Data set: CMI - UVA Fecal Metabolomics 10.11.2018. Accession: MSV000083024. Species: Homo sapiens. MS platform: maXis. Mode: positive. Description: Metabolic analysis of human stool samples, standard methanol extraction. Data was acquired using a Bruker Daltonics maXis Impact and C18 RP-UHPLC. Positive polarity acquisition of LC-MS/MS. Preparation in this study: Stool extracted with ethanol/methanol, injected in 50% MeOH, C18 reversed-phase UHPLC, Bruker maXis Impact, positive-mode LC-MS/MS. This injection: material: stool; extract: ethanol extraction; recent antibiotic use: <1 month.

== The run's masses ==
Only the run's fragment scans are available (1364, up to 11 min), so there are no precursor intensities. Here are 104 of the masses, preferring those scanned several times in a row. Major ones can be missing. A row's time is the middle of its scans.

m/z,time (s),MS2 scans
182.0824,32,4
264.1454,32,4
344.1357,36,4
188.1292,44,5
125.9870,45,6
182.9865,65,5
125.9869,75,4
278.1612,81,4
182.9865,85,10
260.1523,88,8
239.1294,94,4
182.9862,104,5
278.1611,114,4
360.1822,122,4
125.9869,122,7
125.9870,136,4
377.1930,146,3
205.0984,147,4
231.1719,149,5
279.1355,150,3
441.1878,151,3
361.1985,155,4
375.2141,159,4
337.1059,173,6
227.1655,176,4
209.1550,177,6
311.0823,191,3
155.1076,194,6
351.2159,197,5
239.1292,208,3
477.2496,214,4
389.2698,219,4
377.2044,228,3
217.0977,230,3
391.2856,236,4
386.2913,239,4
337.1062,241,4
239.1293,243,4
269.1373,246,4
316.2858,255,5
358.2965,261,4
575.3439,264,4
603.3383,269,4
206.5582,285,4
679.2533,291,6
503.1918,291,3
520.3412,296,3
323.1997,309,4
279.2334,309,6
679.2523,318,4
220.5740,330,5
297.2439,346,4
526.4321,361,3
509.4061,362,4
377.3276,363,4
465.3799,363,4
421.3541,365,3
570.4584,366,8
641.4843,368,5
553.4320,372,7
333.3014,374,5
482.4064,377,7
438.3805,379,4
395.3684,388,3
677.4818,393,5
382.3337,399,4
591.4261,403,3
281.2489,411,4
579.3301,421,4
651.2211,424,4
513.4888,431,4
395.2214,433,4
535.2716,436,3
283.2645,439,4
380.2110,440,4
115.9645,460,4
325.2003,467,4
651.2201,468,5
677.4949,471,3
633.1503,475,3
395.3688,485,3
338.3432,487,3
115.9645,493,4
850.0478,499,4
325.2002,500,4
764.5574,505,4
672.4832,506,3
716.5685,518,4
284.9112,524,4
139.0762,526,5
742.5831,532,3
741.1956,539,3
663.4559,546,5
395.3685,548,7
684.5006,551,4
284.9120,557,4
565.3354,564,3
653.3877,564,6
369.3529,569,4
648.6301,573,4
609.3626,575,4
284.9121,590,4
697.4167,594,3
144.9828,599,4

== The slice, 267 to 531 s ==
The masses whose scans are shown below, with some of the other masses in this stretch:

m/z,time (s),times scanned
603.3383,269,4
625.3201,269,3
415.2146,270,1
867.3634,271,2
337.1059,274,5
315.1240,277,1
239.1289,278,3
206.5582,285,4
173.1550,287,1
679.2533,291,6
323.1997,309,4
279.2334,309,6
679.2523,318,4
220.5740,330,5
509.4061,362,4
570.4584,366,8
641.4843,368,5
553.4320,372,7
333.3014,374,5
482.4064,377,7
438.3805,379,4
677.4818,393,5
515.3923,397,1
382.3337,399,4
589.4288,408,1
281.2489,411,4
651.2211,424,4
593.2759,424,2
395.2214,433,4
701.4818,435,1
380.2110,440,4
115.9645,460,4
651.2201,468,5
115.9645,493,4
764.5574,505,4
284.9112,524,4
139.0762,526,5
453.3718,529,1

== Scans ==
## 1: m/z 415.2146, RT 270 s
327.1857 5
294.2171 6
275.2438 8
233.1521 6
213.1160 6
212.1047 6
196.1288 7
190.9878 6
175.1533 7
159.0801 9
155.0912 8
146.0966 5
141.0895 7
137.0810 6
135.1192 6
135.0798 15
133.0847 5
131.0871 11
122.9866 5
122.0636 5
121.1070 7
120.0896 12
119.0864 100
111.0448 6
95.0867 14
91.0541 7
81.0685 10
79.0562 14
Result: Ion C24H31O6+, likely [M+H]+ of C24H30O6; structure open.
Ranked candidates for C24H30O6 [M+H]+: 0.23 Austinoneol, C=C1C2(C)CC3=C(C)C4(C=CC(=O)OC4(C)C)CCC3(C)C1(C(=O)OC)C(=O)C2O | 0.77 not listed
Fragment ions: 91.0541 C7H7+ | 95.0867 C7H11+ | 111.0448 C6H7O2+ | 119.0864 C9H11+ | 131.0871 C10H11+ | 137.0810 C5H13O4+

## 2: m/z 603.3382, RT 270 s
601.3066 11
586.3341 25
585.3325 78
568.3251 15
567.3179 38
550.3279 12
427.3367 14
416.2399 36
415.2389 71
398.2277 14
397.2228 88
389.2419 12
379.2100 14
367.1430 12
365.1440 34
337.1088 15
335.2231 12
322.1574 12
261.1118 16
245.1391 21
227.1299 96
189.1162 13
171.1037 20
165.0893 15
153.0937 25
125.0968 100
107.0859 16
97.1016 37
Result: Best ion formula, uncertain: C30H51O12+.
Fragment ions: 97.1016 C7H13+ | 107.0859 C8H11+ | 125.0968 C8H13O+ | 227.1299 C12H19O4+ | 245.1391 C12H21O5+ | 261.1118 C15H17O4+ | 322.1574 C21H22O3+• | 335.2231 C20H31O4+ | 365.1440 C15H25O10+ | 397.2228 C21H33O7+ | 416.2399 C21H36O8+• | 567.3179 C30H47O10+ (loss of 2 H2O) | 568.3251 C30H48O10+• | 585.3325 C30H49O11+ (loss of H2O)

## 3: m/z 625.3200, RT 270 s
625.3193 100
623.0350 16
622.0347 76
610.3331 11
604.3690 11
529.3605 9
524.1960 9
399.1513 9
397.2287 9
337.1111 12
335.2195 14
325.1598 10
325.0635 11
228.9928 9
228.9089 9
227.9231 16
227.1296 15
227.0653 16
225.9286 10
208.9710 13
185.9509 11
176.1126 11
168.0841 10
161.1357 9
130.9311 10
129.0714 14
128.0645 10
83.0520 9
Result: Best ion formula, uncertain: C30H50NaO12+. A better scan would help confirm this.

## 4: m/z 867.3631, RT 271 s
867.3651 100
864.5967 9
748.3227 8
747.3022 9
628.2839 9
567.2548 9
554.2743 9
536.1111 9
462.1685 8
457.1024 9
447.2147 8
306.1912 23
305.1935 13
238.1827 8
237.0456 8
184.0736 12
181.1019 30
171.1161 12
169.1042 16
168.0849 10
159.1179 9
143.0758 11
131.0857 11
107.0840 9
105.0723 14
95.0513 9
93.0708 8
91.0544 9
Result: Low-mass fragments fit 159.1179 C12H15+, 131.0857 C10H11+, 93.0708 C7H9+, 91.0544 C7H7+. Possible markers: 91.0544 (benzyl or tropylium).

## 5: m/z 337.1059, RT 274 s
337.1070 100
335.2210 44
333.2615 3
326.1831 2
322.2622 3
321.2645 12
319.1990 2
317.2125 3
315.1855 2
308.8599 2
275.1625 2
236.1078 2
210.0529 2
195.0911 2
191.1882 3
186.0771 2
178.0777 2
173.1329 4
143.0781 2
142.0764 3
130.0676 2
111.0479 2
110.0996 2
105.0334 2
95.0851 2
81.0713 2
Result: Best ion formula, uncertain: C18H18NaO5+. A better scan would help confirm this.

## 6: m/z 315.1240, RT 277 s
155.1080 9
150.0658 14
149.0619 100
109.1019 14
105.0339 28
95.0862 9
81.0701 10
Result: The ion is C18H19O5+. Much of the strong signal is not assigned to this ion.

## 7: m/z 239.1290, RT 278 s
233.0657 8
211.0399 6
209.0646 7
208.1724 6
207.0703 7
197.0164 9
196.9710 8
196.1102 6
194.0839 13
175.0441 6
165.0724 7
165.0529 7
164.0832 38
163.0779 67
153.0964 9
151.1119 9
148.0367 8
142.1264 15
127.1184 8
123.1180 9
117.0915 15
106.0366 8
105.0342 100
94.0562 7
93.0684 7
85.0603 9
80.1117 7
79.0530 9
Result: Ion C13H19O4+, likely [M+H]+ of C13H18O4; structure open. Likely class: Benzene and substituted derivatives.
Ranked candidates for C13H18O4 [M+H]+: 0.10 1-(2-hydroxypropoxy)propan-2-yl benzoate, CC(O)COCC(C)OC(=O)c1ccccc1 | 0.90 not listed
Fragment ions: 105.0342 C7H5O+ | 117.0915 C6H13O2+ | 123.1180 C9H15+ | 151.1119 C10H15O+ (loss of C3H4O3) | 164.0832 C10H12O2+•

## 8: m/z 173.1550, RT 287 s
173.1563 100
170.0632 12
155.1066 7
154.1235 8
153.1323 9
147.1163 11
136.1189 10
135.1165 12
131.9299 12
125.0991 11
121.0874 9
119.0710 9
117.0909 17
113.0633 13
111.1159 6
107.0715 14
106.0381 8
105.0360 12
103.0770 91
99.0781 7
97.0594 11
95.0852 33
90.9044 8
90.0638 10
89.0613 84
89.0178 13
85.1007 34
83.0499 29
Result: Low-mass fragments fit 89.0613 C4H9O2+, 85.1007 C6H13+. Possible markers: 89.0613 (polyethylene glycol unit).

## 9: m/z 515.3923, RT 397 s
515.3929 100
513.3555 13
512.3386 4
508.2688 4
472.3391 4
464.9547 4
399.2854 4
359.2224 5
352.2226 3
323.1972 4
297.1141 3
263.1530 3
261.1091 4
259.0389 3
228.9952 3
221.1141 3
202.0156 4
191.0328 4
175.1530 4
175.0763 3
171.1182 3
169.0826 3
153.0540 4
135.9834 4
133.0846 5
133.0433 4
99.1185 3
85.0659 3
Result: Low-mass fragments fit 171.1182 C13H15+, 85.0659 C5H9O+.

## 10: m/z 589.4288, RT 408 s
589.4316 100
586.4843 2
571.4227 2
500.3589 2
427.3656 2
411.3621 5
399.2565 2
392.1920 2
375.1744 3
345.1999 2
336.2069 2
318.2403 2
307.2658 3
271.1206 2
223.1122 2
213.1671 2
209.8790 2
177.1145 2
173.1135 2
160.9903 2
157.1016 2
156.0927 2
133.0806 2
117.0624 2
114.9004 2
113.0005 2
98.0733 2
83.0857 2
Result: Low-mass fragments fit 157.1016 C12H13+, 83.0857 C6H11+.

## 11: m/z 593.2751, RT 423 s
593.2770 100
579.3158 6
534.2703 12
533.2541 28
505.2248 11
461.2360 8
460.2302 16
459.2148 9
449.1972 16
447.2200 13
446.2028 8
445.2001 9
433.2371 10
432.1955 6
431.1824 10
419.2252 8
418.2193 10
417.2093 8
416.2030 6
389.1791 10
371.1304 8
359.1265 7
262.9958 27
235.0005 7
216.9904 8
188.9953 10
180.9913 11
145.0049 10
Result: Best ion formula, uncertain: C32H42NaO9+.
Fragment ions: 359.1265 C21H20NaO4+ | 431.1824 C25H28NaO5+ | 432.1955 C25H29NaO5+• | 445.2001 C26H30NaO5+ | 447.2200 C28H31O5+ | 459.2148 C27H32NaO5+ | 461.2360 C29H33O5+ | 533.2541 C30H38NaO7+ (loss of C2H4O2) | 593.2770 C32H42NaO9+ precursor

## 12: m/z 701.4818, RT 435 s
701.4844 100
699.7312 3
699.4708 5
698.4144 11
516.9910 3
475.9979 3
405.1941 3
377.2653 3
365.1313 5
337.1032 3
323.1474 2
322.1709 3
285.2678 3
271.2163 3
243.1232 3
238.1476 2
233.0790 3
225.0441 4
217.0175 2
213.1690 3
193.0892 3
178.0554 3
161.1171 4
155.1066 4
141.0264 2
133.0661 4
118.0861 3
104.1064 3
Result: Low-mass fragments fit 118.0861 C5H12NO2+, 104.1064 C5H14NO+. Possible markers: 104.1064 (choline).

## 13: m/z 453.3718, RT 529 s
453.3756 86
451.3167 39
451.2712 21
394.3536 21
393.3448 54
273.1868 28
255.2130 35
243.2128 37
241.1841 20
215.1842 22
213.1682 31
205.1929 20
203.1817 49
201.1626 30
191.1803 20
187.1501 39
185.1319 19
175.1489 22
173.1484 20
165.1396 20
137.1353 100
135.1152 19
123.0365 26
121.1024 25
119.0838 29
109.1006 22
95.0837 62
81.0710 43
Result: The ion is C31H49O2+. A better scan would help confirm this. Much of the strong signal is not assigned to this ion.

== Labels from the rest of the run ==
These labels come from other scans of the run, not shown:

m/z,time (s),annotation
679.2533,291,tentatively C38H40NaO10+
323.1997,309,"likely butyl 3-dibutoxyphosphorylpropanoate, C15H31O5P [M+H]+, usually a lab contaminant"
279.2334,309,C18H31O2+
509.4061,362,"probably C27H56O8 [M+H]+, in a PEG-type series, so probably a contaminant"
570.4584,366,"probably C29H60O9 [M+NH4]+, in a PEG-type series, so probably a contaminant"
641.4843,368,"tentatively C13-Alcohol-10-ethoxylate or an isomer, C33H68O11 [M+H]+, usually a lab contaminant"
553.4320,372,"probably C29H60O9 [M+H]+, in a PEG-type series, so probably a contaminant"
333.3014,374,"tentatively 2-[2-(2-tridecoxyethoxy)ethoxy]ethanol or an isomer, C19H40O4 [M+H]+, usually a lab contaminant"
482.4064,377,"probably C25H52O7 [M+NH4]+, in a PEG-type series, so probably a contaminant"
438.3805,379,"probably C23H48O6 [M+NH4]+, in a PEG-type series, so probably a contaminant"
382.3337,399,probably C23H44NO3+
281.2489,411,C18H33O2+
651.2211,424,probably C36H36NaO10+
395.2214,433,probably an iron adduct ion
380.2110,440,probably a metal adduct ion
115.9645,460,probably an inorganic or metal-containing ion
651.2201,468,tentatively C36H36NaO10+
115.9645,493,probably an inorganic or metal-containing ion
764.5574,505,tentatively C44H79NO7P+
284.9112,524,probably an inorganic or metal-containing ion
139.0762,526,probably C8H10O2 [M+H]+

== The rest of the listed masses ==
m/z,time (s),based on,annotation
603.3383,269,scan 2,tentatively C30H51O12+
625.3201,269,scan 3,tentatively C30H50NaO12+
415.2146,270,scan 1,probably C24H30O6 [M+H]+
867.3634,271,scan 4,not assigned
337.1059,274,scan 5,tentatively C18H18NaO5+
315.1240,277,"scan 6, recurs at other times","probably C18H19O5+ (the spectrum may be mixed) (perhaps background, or a peak's tail)"
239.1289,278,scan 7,probably C13H18O4 [M+H]+
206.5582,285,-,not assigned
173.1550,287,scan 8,not assigned
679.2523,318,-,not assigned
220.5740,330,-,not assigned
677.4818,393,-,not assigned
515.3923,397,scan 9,not assigned
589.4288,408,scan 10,not assigned
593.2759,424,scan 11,tentatively C32H42NaO9+
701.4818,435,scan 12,not assigned
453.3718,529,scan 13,probably C31H49O2+ (the spectrum may be mixed)